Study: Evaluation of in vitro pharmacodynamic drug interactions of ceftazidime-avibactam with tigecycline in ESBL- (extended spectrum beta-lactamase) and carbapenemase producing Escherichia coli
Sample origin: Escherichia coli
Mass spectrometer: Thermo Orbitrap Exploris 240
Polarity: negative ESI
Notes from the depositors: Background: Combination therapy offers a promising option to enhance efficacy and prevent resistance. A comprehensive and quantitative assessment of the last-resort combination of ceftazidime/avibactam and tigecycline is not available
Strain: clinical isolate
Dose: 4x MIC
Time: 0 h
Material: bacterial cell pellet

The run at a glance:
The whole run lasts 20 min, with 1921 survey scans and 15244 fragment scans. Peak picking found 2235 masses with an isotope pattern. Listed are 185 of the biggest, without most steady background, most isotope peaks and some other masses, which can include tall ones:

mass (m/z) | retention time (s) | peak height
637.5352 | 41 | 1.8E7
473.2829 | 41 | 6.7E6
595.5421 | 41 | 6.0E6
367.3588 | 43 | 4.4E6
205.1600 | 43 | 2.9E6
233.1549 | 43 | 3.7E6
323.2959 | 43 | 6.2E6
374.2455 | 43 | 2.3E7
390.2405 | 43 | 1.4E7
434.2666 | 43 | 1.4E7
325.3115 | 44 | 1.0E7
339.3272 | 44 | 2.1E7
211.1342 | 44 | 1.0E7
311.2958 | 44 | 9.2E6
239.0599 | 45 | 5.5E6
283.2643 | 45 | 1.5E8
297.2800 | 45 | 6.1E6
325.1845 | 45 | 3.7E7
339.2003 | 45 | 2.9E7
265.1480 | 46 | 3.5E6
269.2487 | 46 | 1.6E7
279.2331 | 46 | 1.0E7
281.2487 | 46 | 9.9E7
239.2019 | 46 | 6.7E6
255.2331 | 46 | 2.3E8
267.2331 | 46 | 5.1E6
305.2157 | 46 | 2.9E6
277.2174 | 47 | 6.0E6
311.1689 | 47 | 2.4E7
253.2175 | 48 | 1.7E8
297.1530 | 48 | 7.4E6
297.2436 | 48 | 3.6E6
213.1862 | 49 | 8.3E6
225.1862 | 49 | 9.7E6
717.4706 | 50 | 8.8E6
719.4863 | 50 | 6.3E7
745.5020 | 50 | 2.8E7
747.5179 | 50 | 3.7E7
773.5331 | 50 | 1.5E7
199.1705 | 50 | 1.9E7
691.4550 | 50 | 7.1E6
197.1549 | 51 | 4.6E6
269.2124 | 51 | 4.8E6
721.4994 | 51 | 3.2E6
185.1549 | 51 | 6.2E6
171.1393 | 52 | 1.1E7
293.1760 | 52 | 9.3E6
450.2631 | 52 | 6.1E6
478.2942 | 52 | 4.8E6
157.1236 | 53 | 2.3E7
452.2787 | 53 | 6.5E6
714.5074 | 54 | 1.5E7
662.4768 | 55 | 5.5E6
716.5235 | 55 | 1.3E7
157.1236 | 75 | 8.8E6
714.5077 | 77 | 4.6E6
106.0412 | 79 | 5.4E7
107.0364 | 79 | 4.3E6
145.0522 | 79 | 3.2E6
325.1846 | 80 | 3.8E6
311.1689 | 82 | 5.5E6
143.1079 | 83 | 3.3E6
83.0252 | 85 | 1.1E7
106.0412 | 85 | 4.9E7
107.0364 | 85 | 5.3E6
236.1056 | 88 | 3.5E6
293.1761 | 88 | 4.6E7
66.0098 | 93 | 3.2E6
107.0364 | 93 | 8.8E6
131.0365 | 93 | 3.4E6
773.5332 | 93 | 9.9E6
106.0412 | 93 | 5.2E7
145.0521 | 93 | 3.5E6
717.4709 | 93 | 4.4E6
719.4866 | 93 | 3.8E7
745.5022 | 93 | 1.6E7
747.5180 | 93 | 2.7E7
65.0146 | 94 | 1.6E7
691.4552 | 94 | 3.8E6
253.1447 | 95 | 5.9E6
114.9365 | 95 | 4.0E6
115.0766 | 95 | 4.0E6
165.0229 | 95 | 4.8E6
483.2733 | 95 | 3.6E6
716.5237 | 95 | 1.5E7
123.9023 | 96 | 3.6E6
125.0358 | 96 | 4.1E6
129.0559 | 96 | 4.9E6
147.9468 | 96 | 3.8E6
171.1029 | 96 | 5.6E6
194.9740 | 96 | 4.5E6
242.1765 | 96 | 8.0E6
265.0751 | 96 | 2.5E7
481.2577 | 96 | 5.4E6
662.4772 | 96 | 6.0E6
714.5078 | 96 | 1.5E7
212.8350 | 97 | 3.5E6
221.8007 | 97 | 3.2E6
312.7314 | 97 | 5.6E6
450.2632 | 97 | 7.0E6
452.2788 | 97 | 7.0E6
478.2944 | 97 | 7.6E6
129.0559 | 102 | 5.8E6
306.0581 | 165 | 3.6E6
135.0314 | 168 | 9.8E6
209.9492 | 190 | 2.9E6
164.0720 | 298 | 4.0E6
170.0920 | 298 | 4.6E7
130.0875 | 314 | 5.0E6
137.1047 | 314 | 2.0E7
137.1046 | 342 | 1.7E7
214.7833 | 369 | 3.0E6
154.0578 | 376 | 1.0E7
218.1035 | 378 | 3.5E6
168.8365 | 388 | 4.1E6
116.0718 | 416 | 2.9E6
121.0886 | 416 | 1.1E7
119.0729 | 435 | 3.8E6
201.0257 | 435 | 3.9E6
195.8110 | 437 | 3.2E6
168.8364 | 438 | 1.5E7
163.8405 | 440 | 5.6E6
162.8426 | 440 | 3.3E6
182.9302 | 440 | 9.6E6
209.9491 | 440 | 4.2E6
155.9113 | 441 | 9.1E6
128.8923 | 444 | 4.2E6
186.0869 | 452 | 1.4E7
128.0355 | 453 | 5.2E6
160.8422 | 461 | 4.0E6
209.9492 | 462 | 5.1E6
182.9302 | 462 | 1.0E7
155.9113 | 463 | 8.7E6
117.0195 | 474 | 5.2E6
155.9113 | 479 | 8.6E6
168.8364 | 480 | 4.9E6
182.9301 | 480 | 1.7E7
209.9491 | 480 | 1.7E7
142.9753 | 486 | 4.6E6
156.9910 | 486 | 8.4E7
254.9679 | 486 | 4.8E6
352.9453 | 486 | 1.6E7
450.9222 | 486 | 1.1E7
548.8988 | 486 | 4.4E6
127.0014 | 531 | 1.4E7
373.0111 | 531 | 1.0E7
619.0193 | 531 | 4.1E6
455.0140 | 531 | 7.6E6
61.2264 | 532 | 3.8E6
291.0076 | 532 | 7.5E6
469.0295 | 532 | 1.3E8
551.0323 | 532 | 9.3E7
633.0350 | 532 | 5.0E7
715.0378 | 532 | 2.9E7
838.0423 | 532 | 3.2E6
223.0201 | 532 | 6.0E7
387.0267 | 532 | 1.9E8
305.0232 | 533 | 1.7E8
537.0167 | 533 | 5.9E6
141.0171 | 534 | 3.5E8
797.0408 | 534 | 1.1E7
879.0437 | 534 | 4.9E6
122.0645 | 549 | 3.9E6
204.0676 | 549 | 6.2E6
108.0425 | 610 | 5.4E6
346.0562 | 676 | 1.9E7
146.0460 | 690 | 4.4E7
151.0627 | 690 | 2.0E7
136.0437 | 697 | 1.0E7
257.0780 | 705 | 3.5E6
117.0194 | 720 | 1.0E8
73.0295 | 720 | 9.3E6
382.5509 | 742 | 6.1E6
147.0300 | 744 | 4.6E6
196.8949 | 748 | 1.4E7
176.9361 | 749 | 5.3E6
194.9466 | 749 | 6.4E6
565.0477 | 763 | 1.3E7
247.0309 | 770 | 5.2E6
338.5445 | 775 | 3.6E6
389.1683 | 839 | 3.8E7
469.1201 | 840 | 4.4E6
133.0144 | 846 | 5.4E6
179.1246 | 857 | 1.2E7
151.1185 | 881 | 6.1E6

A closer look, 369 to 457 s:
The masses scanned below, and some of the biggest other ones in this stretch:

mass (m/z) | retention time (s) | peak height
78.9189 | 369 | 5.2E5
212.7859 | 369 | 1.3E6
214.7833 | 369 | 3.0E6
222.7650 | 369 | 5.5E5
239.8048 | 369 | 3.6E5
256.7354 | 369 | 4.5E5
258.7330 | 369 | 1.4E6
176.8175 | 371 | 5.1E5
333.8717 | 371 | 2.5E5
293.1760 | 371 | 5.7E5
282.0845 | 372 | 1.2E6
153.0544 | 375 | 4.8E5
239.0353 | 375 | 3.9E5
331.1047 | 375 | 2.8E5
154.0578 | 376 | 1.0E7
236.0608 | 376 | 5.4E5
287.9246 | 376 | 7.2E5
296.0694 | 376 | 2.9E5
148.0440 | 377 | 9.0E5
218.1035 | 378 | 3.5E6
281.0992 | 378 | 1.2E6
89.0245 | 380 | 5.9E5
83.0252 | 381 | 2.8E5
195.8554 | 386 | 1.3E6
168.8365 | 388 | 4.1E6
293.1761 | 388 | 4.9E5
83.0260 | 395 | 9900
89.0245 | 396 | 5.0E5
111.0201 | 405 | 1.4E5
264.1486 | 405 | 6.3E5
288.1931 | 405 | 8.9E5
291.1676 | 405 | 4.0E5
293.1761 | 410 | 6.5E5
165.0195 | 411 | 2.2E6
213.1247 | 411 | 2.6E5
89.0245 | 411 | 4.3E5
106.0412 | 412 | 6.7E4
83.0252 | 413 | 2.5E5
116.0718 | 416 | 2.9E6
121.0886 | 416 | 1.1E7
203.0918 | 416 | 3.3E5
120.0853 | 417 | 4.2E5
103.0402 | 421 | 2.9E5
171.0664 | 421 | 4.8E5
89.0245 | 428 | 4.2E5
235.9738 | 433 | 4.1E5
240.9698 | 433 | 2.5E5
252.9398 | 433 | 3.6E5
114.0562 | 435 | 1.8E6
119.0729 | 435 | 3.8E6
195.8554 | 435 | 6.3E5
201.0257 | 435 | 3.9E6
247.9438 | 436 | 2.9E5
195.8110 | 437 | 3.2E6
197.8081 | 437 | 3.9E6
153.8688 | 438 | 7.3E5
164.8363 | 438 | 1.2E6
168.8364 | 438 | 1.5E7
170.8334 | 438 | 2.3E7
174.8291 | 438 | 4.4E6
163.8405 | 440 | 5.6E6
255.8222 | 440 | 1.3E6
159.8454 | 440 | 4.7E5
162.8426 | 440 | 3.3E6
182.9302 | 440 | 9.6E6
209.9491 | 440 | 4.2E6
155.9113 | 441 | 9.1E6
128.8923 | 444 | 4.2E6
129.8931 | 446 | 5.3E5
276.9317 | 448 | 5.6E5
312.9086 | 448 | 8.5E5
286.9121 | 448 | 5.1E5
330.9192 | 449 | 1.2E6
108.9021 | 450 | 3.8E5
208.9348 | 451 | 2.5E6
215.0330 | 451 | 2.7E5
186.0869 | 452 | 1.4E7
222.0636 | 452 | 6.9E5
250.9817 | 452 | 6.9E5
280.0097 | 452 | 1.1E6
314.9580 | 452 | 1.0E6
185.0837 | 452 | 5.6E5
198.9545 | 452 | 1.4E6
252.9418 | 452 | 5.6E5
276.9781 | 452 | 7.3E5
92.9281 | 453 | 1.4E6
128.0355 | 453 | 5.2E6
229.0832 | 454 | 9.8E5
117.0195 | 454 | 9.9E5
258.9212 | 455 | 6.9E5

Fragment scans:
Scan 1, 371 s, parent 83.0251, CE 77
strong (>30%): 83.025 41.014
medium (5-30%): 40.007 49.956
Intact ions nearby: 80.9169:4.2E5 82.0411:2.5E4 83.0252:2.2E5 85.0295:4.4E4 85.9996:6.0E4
Composition C3H3N2O-; not identified further. (p = 1.00).
Candidates for C3H4N2O [M-H]-, with the chance of each:
  1,3-Dihydroimidazol-2-one, O=c1[nH]cc[nH]1, p=0.28
  Cyanoacetamide, N#CCC(N)=O, p=0.05
  4H-1,3-oxazol-5-imine, N=C1CN=CO1, p=0.04
  none of these, p=0.63

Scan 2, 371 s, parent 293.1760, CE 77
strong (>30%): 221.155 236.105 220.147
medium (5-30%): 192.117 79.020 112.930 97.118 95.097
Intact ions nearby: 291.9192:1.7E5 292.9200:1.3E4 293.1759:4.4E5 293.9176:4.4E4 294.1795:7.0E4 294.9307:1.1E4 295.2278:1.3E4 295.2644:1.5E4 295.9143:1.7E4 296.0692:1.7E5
Precursor ion composition C17H25O4-; no structure assigned.
Peaks:
  192.117: C12H16O2-•
  220.147: C14H20O2-•
  221.155: C14H21O2- (loss of C3H4O2)
  236.105: C13H16O4-•

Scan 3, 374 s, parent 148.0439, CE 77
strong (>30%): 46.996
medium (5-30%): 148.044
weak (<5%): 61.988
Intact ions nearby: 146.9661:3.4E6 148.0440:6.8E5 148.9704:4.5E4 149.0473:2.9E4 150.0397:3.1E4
C5H11NO2S, seen as [M-H]-; assigned to Methionine, CSCCC(N)C(=O)O. (p = 0.90). Likely class: Carboxylic acids and derivatives.
Peaks:
  46.996: CH3S-
  148.044: precursor
Candidates for C5H11NO2S [M-H]-, with the chance of each:
  Methionine, CSCCC(N)C(=O)O, p=0.90
  none of these, p=0.10

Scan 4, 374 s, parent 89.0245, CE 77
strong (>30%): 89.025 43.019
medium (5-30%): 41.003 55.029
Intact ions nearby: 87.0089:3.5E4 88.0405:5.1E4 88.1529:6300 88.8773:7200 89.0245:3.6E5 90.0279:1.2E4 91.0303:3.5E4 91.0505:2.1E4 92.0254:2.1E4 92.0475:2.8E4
Composition C3H5O3-; not identified further. (p = 1.00).
Peaks:
  41.003: C2HO- (loss of CH4O2)
  43.019: C2H3O- (loss of CH2O2)
  89.025: precursor

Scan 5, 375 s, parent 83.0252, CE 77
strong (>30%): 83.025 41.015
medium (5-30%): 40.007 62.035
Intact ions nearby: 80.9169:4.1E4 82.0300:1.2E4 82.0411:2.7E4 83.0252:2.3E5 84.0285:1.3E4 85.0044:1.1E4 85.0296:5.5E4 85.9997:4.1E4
Composition C3H3N2O-; not identified further. (p = 1.00).
Candidates for C3H4N2O [M-H]-, with the chance of each:
  1,3-Dihydroimidazol-2-one, O=c1[nH]cc[nH]1, p=0.28
  Cyanoacetamide, N#CCC(N)=O, p=0.05
  4H-1,3-oxazol-5-imine, N=C1CN=CO1, p=0.04
  none of these, p=0.63

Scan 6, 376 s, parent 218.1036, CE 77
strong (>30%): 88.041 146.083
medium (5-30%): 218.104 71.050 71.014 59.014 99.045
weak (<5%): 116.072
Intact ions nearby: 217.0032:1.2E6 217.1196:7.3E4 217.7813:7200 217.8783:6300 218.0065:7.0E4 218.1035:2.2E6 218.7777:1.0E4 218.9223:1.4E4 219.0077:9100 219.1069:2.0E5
C9H17NO5, seen as [M-H]-. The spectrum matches pantothenic acid, CC(C)(CO)C(O)C(=O)NCCC(=O)O (MSI level 2). Compound class: Organooxygen compounds.
Peaks:
  59.014: C2H3O2- acetate or sugar cross-ring ion
  71.014: C3H3O2-
  71.050: C4H7O- (*C(C)(C)CO)
  88.041: C3H6NO2-
  99.045: C5H7O2-
  116.072: C5H10NO2-
  146.083: C6H12NO3- (*NC(=O)C(O)C(C)(C)CO)
  218.104: precursor

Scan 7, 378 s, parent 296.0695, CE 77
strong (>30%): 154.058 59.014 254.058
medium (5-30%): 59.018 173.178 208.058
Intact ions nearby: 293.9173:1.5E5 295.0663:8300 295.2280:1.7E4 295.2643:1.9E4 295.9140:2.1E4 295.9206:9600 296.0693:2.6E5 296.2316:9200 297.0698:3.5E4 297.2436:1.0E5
Losses from the precursor: C2H2O to 254.058.

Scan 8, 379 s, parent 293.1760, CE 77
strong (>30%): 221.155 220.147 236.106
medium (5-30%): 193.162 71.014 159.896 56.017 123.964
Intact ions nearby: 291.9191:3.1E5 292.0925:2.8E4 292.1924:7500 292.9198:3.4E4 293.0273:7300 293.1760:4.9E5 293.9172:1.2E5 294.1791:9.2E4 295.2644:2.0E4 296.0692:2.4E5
The ion is best explained as C17H25O4-.
Peaks:
  71.014: C3H3O2-
  220.147: C14H20O2-•
  221.155: C14H21O2- (loss of C3H4O2)
  236.106: C13H16O4-•

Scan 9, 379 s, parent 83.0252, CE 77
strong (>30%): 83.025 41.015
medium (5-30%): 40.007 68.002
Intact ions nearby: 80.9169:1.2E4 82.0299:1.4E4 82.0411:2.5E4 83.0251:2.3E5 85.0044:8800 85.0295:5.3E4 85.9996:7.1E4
Likely formula C3H4N2O ([M-H]-, ion C3H3N2O-). (p = 0.99).
Peaks:
  68.002: C2N2O-•
  83.025: precursor
Candidates for C3H4N2O [M-H]-, with the chance of each:
  N-cyanoacetamide, CC(=O)NC#N, p=0.43
  none of these, p=0.57

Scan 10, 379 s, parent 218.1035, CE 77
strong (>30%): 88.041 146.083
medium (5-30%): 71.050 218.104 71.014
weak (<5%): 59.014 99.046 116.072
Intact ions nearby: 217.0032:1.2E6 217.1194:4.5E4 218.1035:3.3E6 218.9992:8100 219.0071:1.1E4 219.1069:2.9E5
Neutral formula C9H17NO5 ([M-H]-); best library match pantothenic acid, SMILES CC(C)(CO)C(O)C(=O)NCCC(=O)O. Belongs to Organic oxygen compounds > Organooxygen compounds.
Peaks:
  59.014: C2H3O2- acetate or sugar cross-ring ion
  71.014: C3H3O2-
  71.050: C4H7O- (*C(C)(C)CO)
  88.041: C3H6NO2-
  99.046: C5H7O2-
  116.072: C5H10NO2-
  146.083: C6H12NO3- (*NC(=O)C(O)C(C)(C)CO)
  218.104: precursor

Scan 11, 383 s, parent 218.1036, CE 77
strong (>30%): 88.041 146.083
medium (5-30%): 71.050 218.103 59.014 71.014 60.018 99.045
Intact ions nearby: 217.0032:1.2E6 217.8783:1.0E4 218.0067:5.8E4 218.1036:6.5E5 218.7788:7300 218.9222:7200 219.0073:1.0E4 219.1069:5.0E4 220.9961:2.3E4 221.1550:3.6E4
[M-H]- of pantothenic acid (C9H17NO5); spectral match. CC(C)(CO)C(O)C(=O)NCCC(=O)O. Belongs to Organic oxygen compounds > Organooxygen compounds.
Peaks:
  59.014: C2H3O2- acetate or sugar cross-ring ion
  71.014: C3H3O2-
  71.050: C4H7O- (*C(C)(C)CO)
  88.041: C3H6NO2-
  99.045: C5H7O2-
  146.083: C6H12NO3- (*NC(=O)C(O)C(C)(C)CO)
  218.103: precursor

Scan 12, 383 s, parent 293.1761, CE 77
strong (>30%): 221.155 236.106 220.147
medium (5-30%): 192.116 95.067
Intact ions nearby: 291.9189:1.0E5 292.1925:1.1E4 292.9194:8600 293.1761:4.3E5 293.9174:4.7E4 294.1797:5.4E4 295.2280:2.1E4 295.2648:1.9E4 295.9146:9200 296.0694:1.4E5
Level 4: C17H25O4-.
Peaks:
  220.147: C14H20O2-•
  221.155: C14H21O2- (loss of C3H4O2)
  236.106: C13H16O4-•

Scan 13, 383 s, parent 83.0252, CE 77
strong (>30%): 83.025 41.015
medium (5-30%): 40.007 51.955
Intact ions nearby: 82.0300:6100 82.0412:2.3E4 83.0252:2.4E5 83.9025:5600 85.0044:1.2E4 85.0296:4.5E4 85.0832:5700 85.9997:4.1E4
Composition C3H3N2O-; not identified further. (p = 1.00).
Candidates for C3H4N2O [M-H]-, with the chance of each:
  1,3-Dihydroimidazol-2-one, O=c1[nH]cc[nH]1, p=0.28
  Cyanoacetamide, N#CCC(N)=O, p=0.05
  4H-1,3-oxazol-5-imine, N=C1CN=CO1, p=0.04
  none of these, p=0.63

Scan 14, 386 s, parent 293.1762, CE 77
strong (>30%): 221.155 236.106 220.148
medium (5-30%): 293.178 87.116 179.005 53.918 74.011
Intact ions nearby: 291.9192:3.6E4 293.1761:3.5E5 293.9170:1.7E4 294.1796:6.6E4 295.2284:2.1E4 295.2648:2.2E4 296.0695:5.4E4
The ion is best explained as C17H25O4-.
Peaks:
  220.148: C14H20O2-•
  221.155: C14H21O2- (loss of C3H4O2)
  236.106: C13H16O4-•
  293.178: precursor

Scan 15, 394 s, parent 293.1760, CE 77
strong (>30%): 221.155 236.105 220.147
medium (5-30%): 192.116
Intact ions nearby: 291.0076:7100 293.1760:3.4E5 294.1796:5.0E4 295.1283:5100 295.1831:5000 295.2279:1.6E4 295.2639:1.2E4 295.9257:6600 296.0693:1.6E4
Likely formula C17H26O4 ([M-H]-, ion C17H25O4-). (p = 0.97).
Peaks:
  192.116: C12H16O2-•
  220.147: C14H20O2-•
  221.155: C14H21O2- (loss of C3H4O2)
  236.105: C13H16O4-•
Candidates for C17H26O4 [M-H]-, with the chance of each:
  CC(C)(C)C1=CC(O)(CCC(=O)O)C=C(C(C)(C)C)C1=O, p=0.36
  CCOC(=O)C1=CC(O)(C(C)(C)C)C(=O)C(C(C)(C)C)=C1, p=0.04
  (3,5-ditert-butyl-4-hydroxyphenyl) 3-hydroxypropanoate, CC(C)(C)c1cc(OC(=O)CCO)cc(C(C)(C)C)c1O, p=0.04
  none of these, p=0.56

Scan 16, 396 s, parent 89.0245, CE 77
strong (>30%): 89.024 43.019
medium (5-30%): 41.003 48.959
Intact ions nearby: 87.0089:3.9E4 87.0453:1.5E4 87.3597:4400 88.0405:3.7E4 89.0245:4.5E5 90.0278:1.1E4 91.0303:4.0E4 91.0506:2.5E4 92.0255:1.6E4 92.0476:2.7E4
Composition C3H5O3-; not identified further. (p = 1.00).
Peaks:
  41.003: C2HO- (loss of CH4O2)
  43.019: C2H3O- (loss of CH2O2)
  89.024: precursor

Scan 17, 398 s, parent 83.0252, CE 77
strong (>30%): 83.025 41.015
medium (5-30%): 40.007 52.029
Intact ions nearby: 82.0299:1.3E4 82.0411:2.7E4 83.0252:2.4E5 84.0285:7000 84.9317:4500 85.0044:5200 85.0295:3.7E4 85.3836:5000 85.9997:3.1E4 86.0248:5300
Composition C3H3N2O-; not identified further. (p = 1.00).
Candidates for C3H4N2O [M-H]-, with the chance of each:
  1,3-Dihydroimidazol-2-one, O=c1[nH]cc[nH]1, p=0.28
  Cyanoacetamide, N#CCC(N)=O, p=0.04
  4H-1,3-oxazol-5-imine, N=C1CN=CO1, p=0.03
  none of these, p=0.65

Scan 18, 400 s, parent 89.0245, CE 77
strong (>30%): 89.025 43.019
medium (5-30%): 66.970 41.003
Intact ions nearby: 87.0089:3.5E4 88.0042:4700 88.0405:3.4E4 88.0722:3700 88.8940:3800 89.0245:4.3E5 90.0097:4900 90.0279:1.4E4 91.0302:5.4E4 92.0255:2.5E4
Composition C3H5O3-; not identified further. (p = 1.00).
Peaks:
  41.003: C2HO- (loss of CH4O2)
  43.019: C2H3O- (loss of CH2O2)
  89.025: precursor

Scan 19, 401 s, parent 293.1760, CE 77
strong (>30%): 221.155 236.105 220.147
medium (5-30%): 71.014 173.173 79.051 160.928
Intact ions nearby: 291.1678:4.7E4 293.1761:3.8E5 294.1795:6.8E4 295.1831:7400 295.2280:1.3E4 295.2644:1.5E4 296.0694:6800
Composition C17H25O4-; not identified further. (p = 1.00).
Peaks:
  71.014: C3H3O2-
  220.147: C14H20O2-•
  221.155: C14H21O2- (loss of C3H4O2)
  236.105: C13H16O4-•

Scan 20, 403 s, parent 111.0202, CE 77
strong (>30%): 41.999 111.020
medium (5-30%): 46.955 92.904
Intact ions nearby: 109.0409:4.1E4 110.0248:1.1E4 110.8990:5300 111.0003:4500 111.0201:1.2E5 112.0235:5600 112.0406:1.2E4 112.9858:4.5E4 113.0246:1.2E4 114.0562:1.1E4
Composition C4H3N2O2-; not identified further. (p = 1.00).
Peaks:
  41.999: CNO- (loss of C3H3NO)
  111.020: precursor

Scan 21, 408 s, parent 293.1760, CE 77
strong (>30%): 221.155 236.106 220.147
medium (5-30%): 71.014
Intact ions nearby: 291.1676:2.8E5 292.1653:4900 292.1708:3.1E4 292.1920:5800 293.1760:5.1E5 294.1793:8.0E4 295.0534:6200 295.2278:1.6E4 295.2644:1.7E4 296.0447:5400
Likely formula C17H26O4 ([M-H]-, ion C17H25O4-). (p = 0.98).
Peaks:
  71.014: C3H3O2-
  220.147: C14H20O2-•
  221.155: C14H21O2- (loss of C3H4O2)
  236.106: C13H16O4-•
Candidates for C17H26O4 [M-H]-, with the chance of each:
  CC(C)(C)C1=CC(O)(CCC(=O)O)C=C(C(C)(C)C)C1=O, p=0.37
  CCOC(=O)C1=CC(O)(C(C)(C)C)C(=O)C(C(C)(C)C)=C1, p=0.04
  (3,5-ditert-butyl-4-hydroxyphenyl) 3-hydroxypropanoate, CC(C)(C)c1cc(OC(=O)CCO)cc(C(C)(C)C)c1O, p=0.04
  none of these, p=0.55

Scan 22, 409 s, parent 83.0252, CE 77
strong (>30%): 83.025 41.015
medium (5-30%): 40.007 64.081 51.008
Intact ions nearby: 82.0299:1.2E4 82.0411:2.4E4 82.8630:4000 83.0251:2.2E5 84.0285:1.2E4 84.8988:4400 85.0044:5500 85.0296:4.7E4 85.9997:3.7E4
Composition C3H3N2O-; not identified further. (p = 1.00).
Candidates for C3H4N2O [M-H]-, with the chance of each:
  1,3-Dihydroimidazol-2-one, O=c1[nH]cc[nH]1, p=0.28
  Cyanoacetamide, N#CCC(N)=O, p=0.06
  none of these, p=0.66

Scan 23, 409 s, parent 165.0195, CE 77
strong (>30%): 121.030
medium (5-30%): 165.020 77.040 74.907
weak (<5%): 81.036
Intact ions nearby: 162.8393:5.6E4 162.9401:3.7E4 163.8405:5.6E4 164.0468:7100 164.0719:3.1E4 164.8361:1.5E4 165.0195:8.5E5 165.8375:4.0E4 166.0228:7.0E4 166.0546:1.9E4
Likely formula C8H6O4 ([M-H]-, ion C8H5O4-). (p = 0.99).
Peaks:
  77.040: C6H5- (loss of C2O4)
  121.030: C7H5O2- (loss of CO2)
  165.020: precursor
Candidates for C8H6O4 [M-H]-, with the chance of each:
  Terephthalic acid, O=C(O)c1ccc(C(=O)O)cc1, p=0.41
  none of these, p=0.59

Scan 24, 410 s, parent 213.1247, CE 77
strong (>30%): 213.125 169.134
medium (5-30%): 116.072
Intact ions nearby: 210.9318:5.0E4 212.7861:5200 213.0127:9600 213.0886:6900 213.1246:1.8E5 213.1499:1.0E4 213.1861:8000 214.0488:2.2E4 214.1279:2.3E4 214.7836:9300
Likely formula C10H18N2O3 ([M-H]-, ion C10H17N2O3-). (p = 0.94). Likely class: Carboxylic acids and derivatives.
Peaks:
  116.072: C5H10NO2- (loss of C5H7NO)
  169.134: C9H17N2O- (loss of CO2)
  213.125: precursor

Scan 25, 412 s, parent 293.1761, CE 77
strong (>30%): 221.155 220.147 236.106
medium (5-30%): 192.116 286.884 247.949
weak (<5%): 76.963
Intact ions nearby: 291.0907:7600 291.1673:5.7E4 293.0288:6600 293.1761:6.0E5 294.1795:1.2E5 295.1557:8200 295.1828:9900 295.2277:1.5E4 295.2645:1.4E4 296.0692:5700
Precursor ion composition C17H25O4-; no structure assigned.
Peaks:
  220.147: C14H20O2-•
  221.155: C14H21O2- (loss of C3H4O2)
  236.106: C13H16O4-•

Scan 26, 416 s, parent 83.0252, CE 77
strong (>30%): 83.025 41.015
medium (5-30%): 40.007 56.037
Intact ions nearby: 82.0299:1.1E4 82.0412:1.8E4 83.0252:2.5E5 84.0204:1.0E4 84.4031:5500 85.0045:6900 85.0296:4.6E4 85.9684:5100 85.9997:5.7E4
Likely formula C3H4N2O ([M-H]-, ion C3H3N2O-). (p = 0.96).
Candidates for C3H4N2O [M-H]-, with the chance of each:
  N-cyanoacetamide, CC(=O)NC#N, p=0.20
  none of these, p=0.80

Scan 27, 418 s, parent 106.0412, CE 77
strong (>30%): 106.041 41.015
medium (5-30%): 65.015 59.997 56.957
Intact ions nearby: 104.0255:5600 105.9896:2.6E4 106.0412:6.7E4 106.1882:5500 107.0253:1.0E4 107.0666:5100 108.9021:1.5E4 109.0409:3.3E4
Likely formula C5H5N3 ([M-H]-, ion C5H4N3-). (p = 0.94).
Peaks:
  65.015: C3HN2- (loss of C2H3N)
  106.041: precursor

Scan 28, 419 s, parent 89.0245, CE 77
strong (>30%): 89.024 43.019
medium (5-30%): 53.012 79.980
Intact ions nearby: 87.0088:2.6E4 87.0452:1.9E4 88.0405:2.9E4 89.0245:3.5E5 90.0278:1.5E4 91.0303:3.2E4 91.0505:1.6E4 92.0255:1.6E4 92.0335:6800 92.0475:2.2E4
Composition C3H5O3-; not identified further. (p = 1.00).
Peaks:
  43.019: C2H3O- (loss of CH2O2)
  89.024: precursor

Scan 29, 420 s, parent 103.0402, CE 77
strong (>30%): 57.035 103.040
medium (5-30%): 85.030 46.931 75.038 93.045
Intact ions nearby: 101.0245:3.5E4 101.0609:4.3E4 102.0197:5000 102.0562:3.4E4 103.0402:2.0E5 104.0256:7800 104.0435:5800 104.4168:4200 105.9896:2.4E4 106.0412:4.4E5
Composition C4H7O3-; not identified further. (p = 1.00).
Peaks:
  57.035: C3H5O- (loss of CH2O2)
  85.030: C4H5O2- (loss of H2O)
  103.040: precursor

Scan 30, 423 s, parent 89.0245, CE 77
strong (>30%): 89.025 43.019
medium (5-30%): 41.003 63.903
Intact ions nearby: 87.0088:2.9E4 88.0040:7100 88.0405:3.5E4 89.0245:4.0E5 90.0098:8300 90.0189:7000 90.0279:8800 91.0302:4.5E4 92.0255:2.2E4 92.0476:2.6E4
Composition C3H5O3-; not identified further. (p = 1.00).
Peaks:
  41.003: C2HO- (loss of CH4O2)
  43.019: C2H3O- (loss of CH2O2)
  89.025: precursor

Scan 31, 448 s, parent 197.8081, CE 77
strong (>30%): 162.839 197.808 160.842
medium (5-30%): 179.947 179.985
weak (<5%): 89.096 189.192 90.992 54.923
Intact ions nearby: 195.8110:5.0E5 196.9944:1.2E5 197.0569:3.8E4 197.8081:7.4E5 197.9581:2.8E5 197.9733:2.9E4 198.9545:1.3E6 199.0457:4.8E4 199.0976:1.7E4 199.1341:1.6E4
Reads as inorganic or metal-containing ion. (p = 0.65)

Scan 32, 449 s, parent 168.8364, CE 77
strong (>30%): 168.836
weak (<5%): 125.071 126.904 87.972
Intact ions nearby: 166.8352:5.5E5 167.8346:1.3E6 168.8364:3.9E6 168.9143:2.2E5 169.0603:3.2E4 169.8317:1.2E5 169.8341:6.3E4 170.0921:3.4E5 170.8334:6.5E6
Reads as inorganic or metal-containing ion. This scan alone may not settle the call. (p = 0.78)

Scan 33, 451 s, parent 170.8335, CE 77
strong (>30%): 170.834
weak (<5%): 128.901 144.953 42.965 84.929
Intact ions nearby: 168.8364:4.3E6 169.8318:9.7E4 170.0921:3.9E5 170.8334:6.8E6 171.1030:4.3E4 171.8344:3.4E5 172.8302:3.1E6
Reads as inorganic or metal-containing ion. (p = 0.65)

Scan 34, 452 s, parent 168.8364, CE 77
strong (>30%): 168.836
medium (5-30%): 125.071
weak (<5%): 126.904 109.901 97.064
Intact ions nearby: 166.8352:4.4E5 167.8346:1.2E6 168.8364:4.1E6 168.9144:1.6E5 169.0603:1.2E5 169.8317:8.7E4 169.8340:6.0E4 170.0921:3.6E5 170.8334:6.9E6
Reads as inorganic or metal-containing ion. This scan alone may not settle the call. (p = 0.78)

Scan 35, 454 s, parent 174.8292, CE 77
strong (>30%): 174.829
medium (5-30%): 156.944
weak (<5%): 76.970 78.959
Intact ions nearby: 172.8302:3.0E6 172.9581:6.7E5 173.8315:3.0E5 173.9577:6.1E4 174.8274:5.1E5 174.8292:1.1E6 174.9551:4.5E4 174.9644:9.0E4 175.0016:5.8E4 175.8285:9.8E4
Reads as inorganic or metal-containing ion. This scan alone may not settle the call. (p = 0.78)

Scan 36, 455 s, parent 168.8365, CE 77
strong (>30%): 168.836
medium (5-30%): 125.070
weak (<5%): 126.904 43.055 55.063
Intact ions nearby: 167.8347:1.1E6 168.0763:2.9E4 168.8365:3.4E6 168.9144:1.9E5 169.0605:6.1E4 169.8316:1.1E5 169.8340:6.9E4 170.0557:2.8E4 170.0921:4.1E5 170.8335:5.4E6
Reads as inorganic or metal-containing ion. This scan alone may not settle the call. (p = 0.78)

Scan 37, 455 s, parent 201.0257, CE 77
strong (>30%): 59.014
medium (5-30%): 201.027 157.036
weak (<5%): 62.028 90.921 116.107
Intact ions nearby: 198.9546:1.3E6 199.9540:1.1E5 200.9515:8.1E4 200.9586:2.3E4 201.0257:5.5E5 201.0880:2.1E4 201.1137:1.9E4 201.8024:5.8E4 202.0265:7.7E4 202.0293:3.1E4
Tentative formulas, best first: C5H13O4S2-, score 0.09.

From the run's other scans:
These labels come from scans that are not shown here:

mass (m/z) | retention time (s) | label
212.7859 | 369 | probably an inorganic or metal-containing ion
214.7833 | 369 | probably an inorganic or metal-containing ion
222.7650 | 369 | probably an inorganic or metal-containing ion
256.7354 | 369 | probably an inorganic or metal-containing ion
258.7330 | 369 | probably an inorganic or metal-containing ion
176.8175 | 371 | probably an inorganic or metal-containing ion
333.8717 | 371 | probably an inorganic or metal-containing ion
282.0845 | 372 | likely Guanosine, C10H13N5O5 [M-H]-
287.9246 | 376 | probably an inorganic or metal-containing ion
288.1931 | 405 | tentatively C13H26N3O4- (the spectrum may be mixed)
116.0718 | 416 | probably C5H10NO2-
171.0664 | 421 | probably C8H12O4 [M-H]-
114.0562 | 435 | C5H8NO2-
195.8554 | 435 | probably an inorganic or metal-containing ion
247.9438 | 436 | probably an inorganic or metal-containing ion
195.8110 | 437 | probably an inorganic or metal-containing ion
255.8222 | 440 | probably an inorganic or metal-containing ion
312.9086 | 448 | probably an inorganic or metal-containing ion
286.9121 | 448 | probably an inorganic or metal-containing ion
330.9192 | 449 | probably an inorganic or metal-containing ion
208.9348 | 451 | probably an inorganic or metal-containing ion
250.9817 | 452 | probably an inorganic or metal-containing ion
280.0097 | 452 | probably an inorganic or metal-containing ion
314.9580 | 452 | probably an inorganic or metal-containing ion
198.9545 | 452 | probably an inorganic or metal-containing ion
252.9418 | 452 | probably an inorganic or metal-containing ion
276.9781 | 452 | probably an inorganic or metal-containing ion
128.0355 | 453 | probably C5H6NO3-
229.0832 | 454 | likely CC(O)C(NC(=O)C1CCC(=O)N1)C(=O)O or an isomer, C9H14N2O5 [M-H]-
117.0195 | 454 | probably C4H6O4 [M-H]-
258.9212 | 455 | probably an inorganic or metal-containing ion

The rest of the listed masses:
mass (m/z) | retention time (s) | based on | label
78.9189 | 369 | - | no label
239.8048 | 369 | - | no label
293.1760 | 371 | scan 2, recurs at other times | C17H25O4- (perhaps background, or a peak's tail)
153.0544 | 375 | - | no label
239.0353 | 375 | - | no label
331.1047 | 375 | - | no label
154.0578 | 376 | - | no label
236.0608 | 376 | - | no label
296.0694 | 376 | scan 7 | no label
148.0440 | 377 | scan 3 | Methionine, C5H11NO2S [M-H]-
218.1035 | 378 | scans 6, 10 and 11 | putatively pantothenic acid, C9H17NO5 [M-H]-
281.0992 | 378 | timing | probably [M+NO3]- of the molecule that gives 218.1035 (putatively pantothenic acid)
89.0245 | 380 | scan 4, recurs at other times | C3H5O3- (perhaps background, or a peak's tail)
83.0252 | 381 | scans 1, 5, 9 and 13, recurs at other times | probably C3H4N2O [M-H]- (perhaps background, or a peak's tail)
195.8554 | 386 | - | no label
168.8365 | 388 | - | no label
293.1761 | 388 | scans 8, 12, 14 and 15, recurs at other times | probably C17H26O4 [M-H]- (perhaps background, or a peak's tail)
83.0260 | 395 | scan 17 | C3H3N2O-
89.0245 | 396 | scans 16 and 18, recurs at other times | C3H5O3- (perhaps background, or a peak's tail)
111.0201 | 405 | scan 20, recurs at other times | C4H3N2O2- (perhaps background, or a peak's tail)
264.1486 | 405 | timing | probably [M+Cl]- of the molecule that gives 288.1931 (tentatively C11H23N3O2)
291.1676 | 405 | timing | probably [M+NO3]- of the molecule that gives 288.1931 (tentatively C11H23N3O2)
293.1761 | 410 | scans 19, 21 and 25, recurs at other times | probably C17H26O4 [M-H]- (perhaps background, or a peak's tail)
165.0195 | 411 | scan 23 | probably C8H6O4 [M-H]-
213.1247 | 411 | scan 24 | probably C10H18N2O3 [M-H]-
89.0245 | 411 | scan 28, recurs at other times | C3H5O3- (perhaps background, or a peak's tail)
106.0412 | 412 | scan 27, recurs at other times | probably C5H5N3 [M-H]- (perhaps background, or a peak's tail)
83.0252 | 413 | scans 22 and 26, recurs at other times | probably C3H4N2O [M-H]- (perhaps background, or a peak's tail)
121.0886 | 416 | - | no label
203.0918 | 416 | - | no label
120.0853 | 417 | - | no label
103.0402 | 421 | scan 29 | C4H7O3-
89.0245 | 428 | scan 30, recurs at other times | C3H5O3- (perhaps background, or a peak's tail)
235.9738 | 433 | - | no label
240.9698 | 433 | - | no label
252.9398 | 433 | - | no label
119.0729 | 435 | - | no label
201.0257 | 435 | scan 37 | no label
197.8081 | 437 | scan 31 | probably an inorganic or metal-containing ion
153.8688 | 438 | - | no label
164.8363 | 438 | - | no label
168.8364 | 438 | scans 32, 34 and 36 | probably an inorganic or metal-containing ion
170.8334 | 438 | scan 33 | probably an inorganic or metal-containing ion
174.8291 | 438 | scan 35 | probably an inorganic or metal-containing ion
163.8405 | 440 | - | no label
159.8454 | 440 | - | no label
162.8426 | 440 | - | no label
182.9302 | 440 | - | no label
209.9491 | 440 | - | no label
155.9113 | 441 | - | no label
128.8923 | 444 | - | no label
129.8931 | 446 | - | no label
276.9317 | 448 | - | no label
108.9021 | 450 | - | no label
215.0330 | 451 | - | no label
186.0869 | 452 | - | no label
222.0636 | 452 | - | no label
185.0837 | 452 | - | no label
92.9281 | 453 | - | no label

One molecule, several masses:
- At 378 s, 2 masses probably come from one molecule, putatively pantothenic acid (C9H17NO5): 218.1035 [M-H]- and 281.0992 [M+NO3]-.
- At 405 s, 3 masses probably come from one molecule, C11H23N3O2: 288.1931 [M+CH3COO]-, 264.1486 [M+Cl]- and 291.1676 [M+NO3]-.